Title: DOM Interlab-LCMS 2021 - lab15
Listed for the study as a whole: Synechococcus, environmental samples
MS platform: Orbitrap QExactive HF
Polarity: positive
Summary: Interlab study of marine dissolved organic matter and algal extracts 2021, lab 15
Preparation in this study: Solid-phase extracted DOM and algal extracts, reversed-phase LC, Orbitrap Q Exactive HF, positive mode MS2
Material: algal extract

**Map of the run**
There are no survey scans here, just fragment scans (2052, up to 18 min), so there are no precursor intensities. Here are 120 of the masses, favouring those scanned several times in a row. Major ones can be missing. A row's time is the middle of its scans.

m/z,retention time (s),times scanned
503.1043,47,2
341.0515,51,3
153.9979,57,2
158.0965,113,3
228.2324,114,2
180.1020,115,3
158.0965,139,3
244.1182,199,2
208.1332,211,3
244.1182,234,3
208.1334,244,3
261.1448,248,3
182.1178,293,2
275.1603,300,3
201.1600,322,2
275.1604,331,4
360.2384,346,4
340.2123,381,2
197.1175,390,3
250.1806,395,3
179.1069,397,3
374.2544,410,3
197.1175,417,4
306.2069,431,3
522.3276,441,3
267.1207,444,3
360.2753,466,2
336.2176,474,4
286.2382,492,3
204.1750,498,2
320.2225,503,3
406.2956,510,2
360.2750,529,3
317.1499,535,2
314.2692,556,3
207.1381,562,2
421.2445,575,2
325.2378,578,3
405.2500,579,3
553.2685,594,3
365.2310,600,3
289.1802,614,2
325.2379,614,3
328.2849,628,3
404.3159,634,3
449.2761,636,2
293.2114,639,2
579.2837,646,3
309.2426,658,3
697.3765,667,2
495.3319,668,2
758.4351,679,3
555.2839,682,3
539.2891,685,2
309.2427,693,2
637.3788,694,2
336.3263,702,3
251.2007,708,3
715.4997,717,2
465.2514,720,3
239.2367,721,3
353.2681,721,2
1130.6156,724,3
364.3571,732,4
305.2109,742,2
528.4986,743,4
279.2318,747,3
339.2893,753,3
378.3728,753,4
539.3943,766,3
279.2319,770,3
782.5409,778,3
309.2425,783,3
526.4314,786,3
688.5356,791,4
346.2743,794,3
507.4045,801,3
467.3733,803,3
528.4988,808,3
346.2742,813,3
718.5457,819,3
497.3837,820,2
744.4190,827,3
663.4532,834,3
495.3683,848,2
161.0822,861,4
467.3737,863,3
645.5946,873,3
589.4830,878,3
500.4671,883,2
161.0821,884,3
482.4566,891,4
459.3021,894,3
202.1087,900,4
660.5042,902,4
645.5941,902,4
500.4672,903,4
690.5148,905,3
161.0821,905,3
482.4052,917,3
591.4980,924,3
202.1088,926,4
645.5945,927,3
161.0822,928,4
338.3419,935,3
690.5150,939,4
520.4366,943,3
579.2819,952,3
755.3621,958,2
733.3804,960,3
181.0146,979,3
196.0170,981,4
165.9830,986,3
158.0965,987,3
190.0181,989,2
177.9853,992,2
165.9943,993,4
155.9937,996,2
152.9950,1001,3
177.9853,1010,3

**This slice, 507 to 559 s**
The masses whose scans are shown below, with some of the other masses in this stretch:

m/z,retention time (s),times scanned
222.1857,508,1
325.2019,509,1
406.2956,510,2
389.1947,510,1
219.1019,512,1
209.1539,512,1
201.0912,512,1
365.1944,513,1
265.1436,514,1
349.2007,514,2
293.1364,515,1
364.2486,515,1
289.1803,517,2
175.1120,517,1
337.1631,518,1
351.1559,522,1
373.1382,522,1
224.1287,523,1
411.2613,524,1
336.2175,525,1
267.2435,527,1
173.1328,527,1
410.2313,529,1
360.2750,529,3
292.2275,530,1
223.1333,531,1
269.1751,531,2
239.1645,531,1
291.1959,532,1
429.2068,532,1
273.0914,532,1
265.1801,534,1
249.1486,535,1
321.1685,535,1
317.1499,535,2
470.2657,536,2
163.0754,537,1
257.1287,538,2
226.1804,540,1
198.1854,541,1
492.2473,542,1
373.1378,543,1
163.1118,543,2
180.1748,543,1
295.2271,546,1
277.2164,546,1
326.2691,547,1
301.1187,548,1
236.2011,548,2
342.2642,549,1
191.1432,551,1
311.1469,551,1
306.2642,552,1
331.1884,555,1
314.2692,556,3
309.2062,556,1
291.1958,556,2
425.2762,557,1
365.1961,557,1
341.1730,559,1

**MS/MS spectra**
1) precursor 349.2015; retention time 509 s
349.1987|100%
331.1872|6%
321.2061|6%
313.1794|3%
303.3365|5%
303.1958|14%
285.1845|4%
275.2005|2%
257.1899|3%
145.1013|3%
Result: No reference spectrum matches. No confident formula. Neutral losses: CH2O2 to 303.1958. Low-mass fragments fit 145.1013 C11H13+.

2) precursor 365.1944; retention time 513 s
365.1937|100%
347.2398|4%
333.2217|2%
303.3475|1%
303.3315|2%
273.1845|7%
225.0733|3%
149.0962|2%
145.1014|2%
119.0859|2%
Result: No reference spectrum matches. No confident formula. Low-mass fragments fit 149.0962 C10H13O+, 145.1014 C11H13+, 119.0859 C9H11+.

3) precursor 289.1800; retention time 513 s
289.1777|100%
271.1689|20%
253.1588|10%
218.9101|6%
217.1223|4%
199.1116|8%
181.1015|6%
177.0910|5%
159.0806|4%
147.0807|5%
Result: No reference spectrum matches. No confident formula. Neutral losses: 2 H2O to 253.1588.

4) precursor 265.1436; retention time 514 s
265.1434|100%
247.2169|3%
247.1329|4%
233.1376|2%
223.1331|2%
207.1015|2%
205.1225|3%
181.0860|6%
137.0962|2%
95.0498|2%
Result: Likely formula C15H20O4 ([M+H]+, ion C15H21O4+).
Annotated peaks:
95.0498: C6H7O+
137.0962: C9H13O+
181.0860: C10H13O3+ loss of C5H8O
205.1225: C13H17O2+ loss of C2H4O2
207.1015: C12H15O3+ loss of C3H6O
223.1331: C13H19O3+ loss of C2H2O
247.1329: C15H19O3+ loss of H2O
265.1434: C15H21O4+ precursor

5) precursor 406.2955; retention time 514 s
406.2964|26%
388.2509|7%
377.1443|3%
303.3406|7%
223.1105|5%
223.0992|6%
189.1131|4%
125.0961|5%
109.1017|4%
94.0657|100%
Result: Best ion formula, uncertain: C24H40NO4+.
Annotated peaks:
94.0657: C6H8N+
109.1017: C8H13+
125.0961: C8H13O+
189.1131: C9H17O4+
406.2964: C24H40NO4+ precursor

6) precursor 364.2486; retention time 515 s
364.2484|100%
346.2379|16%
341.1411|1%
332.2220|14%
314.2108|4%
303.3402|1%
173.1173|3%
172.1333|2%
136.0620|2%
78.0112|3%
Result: Likely formula C21H33NO4 ([M+H]+, ion C21H34NO4+).
Annotated peaks:
172.1333: C9H18NO2+
173.1173: C9H17O3+
332.2220: C20H30NO3+ loss of CH4O
346.2379: C21H32NO3+ loss of H2O
364.2484: C21H34NO4+ precursor

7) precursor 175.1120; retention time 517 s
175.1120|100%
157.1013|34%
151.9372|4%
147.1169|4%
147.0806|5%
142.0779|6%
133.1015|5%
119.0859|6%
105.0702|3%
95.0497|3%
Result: Likely formula C12H14O ([M+H]+, ion C12H15O+).
Annotated peaks:
95.0497: C6H7O+ loss of C6H8
105.0702: C8H9+ loss of C4H6O
119.0859: C9H11+ loss of C3H4O
133.1015: C10H13+ loss of C2H2O
142.0779: C11H10+•
147.0806: C10H11O+ loss of C2H4
147.1169: C11H15+ loss of CO
157.1013: C12H13+ loss of H2O
175.1120: C12H15O+ precursor

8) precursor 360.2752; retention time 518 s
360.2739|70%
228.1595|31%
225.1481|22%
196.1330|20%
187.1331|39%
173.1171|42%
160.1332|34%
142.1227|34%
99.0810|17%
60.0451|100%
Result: Likely formula C19H37NO5 ([M+H]+, ion C19H38NO5+).
Annotated peaks:
60.0451: C2H6NO+
99.0810: C6H11O+
142.1227: C8H16NO+
160.1332: C8H18NO2+
173.1171: C9H17O3+
187.1331: C10H19O3+
196.1330: C11H18NO2+
228.1595: C12H22NO3+
360.2739: C19H38NO5+ precursor

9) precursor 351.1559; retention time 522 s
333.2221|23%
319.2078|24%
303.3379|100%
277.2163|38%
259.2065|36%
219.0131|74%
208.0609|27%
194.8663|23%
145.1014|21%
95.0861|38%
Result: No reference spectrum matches. No confident formula. Low-mass fragments fit 145.1014 C11H13+, 95.0861 C7H11+.

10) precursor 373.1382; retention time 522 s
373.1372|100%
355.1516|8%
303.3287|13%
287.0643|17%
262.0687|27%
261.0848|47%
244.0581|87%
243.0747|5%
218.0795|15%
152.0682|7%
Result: Best ion formula, uncertain: C17H22N2NaO6+.
Annotated peaks:
152.0682: C6H11NNaO2+
218.0795: C10H13NNaO3+
243.0747: C11H12N2NaO3+
244.0581: C11H11NNaO4+
261.0848: C11H14N2NaO4+
262.0687: C11H13NNaO5+
287.0643: C12H12N2NaO5+ loss of C5H10O
373.1372: C17H22N2NaO6+ precursor

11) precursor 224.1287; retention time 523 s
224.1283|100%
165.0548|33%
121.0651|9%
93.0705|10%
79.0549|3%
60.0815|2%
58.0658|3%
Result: The ion is C12H18NO3+.
Annotated peaks:
58.0658: C3H8N+
60.0815: C3H10N+
79.0549: C6H7+
93.0705: C7H9+
121.0651: C8H9O+
165.0548: C9H9O3+ loss of C3H9N
224.1283: C12H18NO3+ precursor

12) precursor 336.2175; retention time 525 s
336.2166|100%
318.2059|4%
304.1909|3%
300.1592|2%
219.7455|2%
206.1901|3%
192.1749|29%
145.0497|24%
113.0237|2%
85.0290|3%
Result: Best ion formula, uncertain: C19H30NO4+.
Annotated peaks:
85.0290: C4H5O2+
113.0237: C5H5O3+
145.0497: C6H9O4+
192.1749: C13H22N+
206.1901: C14H24N+
304.1909: C18H26NO3+ loss of CH4O
336.2166: C19H30NO4+ precursor

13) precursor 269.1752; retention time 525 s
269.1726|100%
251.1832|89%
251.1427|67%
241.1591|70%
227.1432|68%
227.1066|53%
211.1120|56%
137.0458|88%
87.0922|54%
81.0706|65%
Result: Best ion formula, uncertain: C15H25O4+. The call may need more than this one scan.

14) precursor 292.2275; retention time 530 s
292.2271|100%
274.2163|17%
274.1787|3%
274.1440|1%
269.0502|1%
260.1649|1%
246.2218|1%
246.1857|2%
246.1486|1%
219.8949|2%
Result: The ion is C18H30NO2+.

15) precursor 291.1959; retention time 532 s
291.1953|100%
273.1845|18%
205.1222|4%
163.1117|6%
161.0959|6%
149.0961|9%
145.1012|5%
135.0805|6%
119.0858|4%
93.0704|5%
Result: The ion is C18H27O3+.
Annotated peaks:
93.0704: C7H9+
119.0858: C9H11+
135.0805: C9H11O+
145.1012: C11H13+
149.0961: C10H13O+
161.0959: C11H13O+
163.1117: C11H15O+
205.1222: C13H17O2+ loss of C5H10O
291.1953: C18H27O3+ precursor

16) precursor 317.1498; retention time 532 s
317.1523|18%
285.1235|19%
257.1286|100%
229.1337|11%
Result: Likely formula C17H20N2O4 ([M+H]+, ion C17H21N2O4+).
Annotated peaks:
229.1337: C14H17N2O+ loss of C3H4O3
257.1286: C15H17N2O2+ loss of C2H4O2
285.1235: C16H17N2O3+ loss of CH4O
317.1523: C17H21N2O4+ precursor

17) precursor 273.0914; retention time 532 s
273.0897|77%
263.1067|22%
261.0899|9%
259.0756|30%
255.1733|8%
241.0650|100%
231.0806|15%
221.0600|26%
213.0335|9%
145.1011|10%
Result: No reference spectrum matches. Candidate ion formulas, none certain: C19H13O2+, score 0.72. Under C19H13O2+: assigned ions: 259.0756 C18H11O2+, 231.0806 C17H11O+, 221.0600 C15H9O2+. Neutral losses: CH4O to 241.0650, C2H2O to 231.0806.

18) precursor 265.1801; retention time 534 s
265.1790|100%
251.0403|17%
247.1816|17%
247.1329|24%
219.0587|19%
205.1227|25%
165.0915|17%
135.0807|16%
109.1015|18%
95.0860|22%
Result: The ion is C16H25O3+.

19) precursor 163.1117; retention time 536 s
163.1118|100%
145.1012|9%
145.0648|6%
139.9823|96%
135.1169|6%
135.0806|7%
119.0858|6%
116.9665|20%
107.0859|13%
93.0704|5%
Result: Best ion formula, uncertain: C11H15O+.

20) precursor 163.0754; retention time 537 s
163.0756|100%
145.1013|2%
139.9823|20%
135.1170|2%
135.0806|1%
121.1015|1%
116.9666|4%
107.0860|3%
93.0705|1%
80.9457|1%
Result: The ion is C10H11O2+. This ion alone may not settle the call.

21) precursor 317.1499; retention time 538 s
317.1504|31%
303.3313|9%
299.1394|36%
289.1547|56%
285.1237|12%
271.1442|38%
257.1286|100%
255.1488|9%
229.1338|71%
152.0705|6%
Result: Likely formula C17H20N2O4 ([M+H]+, ion C17H21N2O4+). Likely class: Tetrapyrroles and derivatives.
Structure candidates for C17H20N2O4 [M+H]+, most likely first:
CCC1=C(C)C(=O)NC1=Cc1[nH]c(C=O)c(CCC(=O)O)c1C (in silico), p=0.11
CCC1=C(C)C(=Cc2[nH]c(C=O)c(CCC(=O)O)c2C)NC1=O (in silico), p=0.05
not listed, p=0.84
Annotated peaks:
152.0705: C8H10NO2+
229.1338: C14H17N2O+ loss of C3H4O3
257.1286: C15H17N2O2+ loss of C2H4O2
271.1442: C16H19N2O2+ loss of CH2O2
285.1237: C16H17N2O3+ loss of CH4O
289.1547: C16H21N2O3+ loss of CO
299.1394: C17H19N2O3+ loss of H2O
317.1504: C17H21N2O4+ precursor

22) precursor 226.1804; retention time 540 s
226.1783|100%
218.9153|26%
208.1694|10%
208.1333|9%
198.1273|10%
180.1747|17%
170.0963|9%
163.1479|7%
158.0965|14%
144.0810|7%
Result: Likely formula C13H23NO2 ([M+H]+, ion C13H24NO2+).

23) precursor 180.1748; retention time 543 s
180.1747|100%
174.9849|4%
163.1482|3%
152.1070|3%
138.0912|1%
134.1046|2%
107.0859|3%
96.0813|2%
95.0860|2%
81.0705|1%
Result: The ion is C12H22N+.
Structure candidates for C12H21N [M+H]+, most likely first:
rimantadine, CC(N)C12CC3CC(CC(C3)C1)C2, p=0.05
Memantine, CC12CC3CC(C)(C1)CC(N)(C3)C2, p=0.05
1-(3,7-dimethyl-1-tricyclo[3.3.0.03,7]octanyl)ethanamine, CC(N)C12CC3(C)CC1CC3(C)C2, p=0.03
not listed, p=0.87
Annotated peaks:
81.0705: C6H9+ loss of C6H13N
95.0860: C7H11+ loss of C5H11N
96.0813: C6H10N+ loss of C6H12
107.0859: C8H11+ loss of C4H11N
163.1482: C12H19+ loss of NH3
180.1747: C12H22N+ precursor

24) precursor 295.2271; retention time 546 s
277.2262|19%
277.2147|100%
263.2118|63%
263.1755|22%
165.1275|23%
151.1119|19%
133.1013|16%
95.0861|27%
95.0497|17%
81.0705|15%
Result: The ion is C18H31O3+.

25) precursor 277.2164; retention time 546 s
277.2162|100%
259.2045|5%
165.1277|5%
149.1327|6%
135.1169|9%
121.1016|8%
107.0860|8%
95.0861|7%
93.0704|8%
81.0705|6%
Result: The ion is C18H29O2+.
Annotated peaks:
81.0705: C6H9+
93.0704: C7H9+
95.0861: C7H11+
107.0860: C8H11+
121.1016: C9H13+
135.1169: C10H15+
149.1327: C11H17+
165.1277: C11H17O+
277.2162: C18H29O2+ precursor

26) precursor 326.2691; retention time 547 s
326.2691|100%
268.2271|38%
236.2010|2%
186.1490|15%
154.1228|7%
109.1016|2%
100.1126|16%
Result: The ion is C19H36NO3+.
Annotated peaks:
100.1126: C6H14N+
154.1228: C9H16NO+
186.1490: C10H20NO2+
236.2010: C15H26NO+ loss of C4H10O2
268.2271: C16H30NO2+ loss of C3H6O
326.2691: C19H36NO3+ precursor

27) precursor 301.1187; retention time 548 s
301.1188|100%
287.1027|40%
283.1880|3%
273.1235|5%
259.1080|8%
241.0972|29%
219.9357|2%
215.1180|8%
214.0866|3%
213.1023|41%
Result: Likely formula C16H16N2O4 ([M+H]+, ion C16H17N2O4+).
Annotated peaks:
213.1023: C13H13N2O+ loss of C3H4O3
214.0866: C13H12NO2+ loss of C3H5NO2
215.1180: C13H15N2O+ loss of C3H2O3
241.0972: C14H13N2O2+ loss of C2H4O2
259.1080: C14H15N2O3+ loss of C2H2O
273.1235: C15H17N2O3+ loss of CO
287.1027: C15H15N2O4+ loss of CH2
301.1188: C16H17N2O4+ precursor

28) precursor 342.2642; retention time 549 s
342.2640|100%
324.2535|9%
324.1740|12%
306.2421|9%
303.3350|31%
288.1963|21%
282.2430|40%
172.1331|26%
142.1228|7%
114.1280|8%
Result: The ion is C19H36NO4+.
Annotated peaks:
114.1280: C7H16N+
142.1228: C8H16NO+
172.1331: C9H18NO2+
282.2430: C17H32NO2+ loss of C2H4O2
324.2535: C19H34NO3+ loss of H2O
342.2640: C19H36NO4+ precursor

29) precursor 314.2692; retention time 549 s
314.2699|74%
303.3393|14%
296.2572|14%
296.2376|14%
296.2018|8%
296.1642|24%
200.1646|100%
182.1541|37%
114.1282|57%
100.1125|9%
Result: The ion is C18H36NO3+.
Annotated peaks:
100.1125: C6H14N+
114.1282: C7H16N+
182.1541: C11H20NO+
200.1646: C11H22NO2+
314.2699: C18H36NO3+ precursor

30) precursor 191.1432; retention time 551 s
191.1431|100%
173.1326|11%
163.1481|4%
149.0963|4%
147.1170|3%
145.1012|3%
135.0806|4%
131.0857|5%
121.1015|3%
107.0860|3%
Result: Likely formula C13H18O ([M+H]+, ion C13H19O+).
Structure candidates for C13H18O [M+H]+, most likely first:
Damascenone, CC=CC(=O)C1=C(C)C=CCC1(C)C, p=0.17
4-[(E)-but-2-enylidene]-3,5,5-trimethylcyclohex-2-en-1-one, CC=CC=C1C(C)=CC(=O)CC1(C)C, p=0.14
4,8,8a-trimethyl-1,4a,5,6-tetrahydronaphthalen-2-one, CC1=CC(=O)CC2(C)C(C)=CCCC12, p=0.05
not listed, p=0.64
Annotated peaks:
107.0860: C8H11+ loss of C5H8O
121.1015: C9H13+ loss of C4H6O
131.0857: C10H11+ loss of C3H8O
135.0806: C9H11O+ loss of C4H8
145.1012: C11H13+ loss of C2H6O
147.1170: C11H15+ loss of C2H4O
149.0963: C10H13O+ loss of C3H6
163.1481: C12H19+ loss of CO
173.1326: C13H17+ loss of H2O
191.1431: C13H19O+ precursor

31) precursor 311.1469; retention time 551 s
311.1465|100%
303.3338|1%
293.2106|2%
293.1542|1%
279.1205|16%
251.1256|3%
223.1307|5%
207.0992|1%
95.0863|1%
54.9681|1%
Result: Best ion formula, uncertain: C14H24NaO6+.
Annotated peaks:
95.0863: C7H11+
207.0992: C10H16NaO3+
223.1307: C11H20NaO3+ loss of C3H4O3
251.1256: C12H20NaO4+ loss of C2H4O2
279.1205: C13H20NaO5+ loss of CH4O
311.1465: C14H24NaO6+ precursor

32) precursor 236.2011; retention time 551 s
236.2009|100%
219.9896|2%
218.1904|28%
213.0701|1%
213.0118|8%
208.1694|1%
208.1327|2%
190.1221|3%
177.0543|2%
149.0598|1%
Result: The ion is C15H26NO+.
Annotated peaks:
208.1694: C13H22NO+ loss of C2H4
218.1904: C15H24N+ loss of H2O
236.2009: C15H26NO+ precursor

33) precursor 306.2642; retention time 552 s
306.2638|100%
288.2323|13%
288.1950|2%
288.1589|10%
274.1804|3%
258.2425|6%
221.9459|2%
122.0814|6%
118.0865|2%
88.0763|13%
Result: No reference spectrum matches. No confident formula. Low-mass fragments fit 122.0814 C4H12NO3+, 118.0865 C5H12NO2+, 88.0763 C4H10NO+.

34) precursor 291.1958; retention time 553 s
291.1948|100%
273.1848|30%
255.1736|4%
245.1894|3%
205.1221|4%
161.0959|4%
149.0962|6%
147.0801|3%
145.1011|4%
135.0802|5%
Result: The ion is C18H27O3+.
Annotated peaks:
135.0802: C9H11O+
145.1011: C11H13+
147.0801: C10H11O+
149.0962: C10H13O+
161.0959: C11H13O+
205.1221: C13H17O2+ loss of C5H10O
273.1848: C18H25O2+ loss of H2O
291.1948: C18H27O3+ precursor

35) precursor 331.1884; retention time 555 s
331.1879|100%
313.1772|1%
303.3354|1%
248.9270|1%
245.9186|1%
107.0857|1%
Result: Likely formula C18H28O4 ([M+Na]+, ion C18H28NaO4+).

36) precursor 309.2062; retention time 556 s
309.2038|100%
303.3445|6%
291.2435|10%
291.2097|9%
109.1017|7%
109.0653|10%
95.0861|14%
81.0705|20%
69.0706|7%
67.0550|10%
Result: Comes out with scan 35, and the two masses fit one molecule, C18H28O4, as [M+Na]+ there and [M+H]+ here. From this scan alone: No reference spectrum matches. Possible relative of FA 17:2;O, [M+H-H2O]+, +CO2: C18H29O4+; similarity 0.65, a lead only. Candidate ion formulas, none certain: C18H29O4+, score 0.90. Under C18H29O4+: fragments: 109.1017 C8H13+, 109.0653 C7H9O+, 95.0861 C7H11+, 81.0705 C6H9+, 69.0706 C5H9+, 67.0550 C5H7+.

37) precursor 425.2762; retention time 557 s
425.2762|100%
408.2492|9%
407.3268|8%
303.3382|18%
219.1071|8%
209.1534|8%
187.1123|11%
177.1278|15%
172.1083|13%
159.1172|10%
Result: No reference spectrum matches. No confident formula. Low-mass fragments fit 172.1083 C7H14N3O2+, 159.1172 C12H15+.

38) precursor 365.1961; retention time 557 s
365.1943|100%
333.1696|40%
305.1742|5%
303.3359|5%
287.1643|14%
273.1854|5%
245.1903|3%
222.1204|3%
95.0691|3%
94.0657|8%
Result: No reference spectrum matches. Candidate ion formulas, none certain: C20H29O6+, score 0.88. If right, neutral C20H28O6, [M+H]+. Under C20H29O6+: assigned product ions: 333.1696 C19H25O5+, 287.1643 C18H23O3+, 273.1854 C18H25O2+, 245.1903 C17H25O+.

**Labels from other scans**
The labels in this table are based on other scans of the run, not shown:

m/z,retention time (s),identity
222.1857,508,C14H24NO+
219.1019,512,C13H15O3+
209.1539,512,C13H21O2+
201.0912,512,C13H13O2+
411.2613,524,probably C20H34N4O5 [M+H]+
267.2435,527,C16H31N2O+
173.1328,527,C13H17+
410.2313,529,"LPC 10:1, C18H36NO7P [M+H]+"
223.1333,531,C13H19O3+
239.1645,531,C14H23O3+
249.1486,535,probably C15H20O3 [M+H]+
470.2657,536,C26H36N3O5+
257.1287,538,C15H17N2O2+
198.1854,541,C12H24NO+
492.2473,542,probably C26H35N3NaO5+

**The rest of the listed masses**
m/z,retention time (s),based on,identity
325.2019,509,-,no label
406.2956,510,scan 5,tentatively C24H40NO4+
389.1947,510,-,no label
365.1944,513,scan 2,no label
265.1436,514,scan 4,probably C15H20O4 [M+H]+
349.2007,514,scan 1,no label
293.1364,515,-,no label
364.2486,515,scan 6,probably C21H33NO4 [M+H]+
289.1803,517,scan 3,no label
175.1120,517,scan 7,probably C12H14O [M+H]+
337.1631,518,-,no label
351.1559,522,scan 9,no label
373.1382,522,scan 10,tentatively C17H22N2NaO6+
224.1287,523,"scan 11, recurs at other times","C12H18NO3+ (perhaps background, or a peak's tail)"
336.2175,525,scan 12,tentatively C19H30NO4+
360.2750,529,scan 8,probably C19H37NO5 [M+H]+
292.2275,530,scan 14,probably C18H30NO2+
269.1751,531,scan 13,tentatively C15H25O4+
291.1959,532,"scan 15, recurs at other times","C18H27O3+ (perhaps background, or a peak's tail)"
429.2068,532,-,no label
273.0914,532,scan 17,no label
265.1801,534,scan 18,probably C16H25O3+
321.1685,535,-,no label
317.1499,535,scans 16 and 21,probably C17H20N2O4 [M+H]+
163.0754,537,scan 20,probably C10H11O2+
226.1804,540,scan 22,probably C13H23NO2 [M+H]+
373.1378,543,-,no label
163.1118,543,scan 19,tentatively C11H15O+
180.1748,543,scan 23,C12H22N+
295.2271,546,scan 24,probably C18H31O3+
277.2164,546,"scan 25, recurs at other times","C18H29O2+ (perhaps background, or a peak's tail)"
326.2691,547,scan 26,C19H36NO3+
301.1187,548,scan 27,probably C16H16N2O4 [M+H]+
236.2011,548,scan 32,C15H26NO+
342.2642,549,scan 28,C19H36NO4+
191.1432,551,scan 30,probably C13H18O [M+H]+
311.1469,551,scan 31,tentatively C14H24NaO6+
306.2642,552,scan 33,no label
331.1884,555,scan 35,probably C18H28O4 [M+Na]+
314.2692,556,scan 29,C18H36NO3+
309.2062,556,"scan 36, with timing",probably [M+H]+ of the molecule that gives 331.1884 (C18H28O4)
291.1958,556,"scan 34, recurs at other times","C18H27O3+ (perhaps background, or a peak's tail)"
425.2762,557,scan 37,no label
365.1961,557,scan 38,no label
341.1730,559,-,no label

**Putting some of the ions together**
- At 555 s, 2 masses probably come from one molecule, C18H28O4: 331.1884 [M+Na]+ and 309.2062 [M+H]+.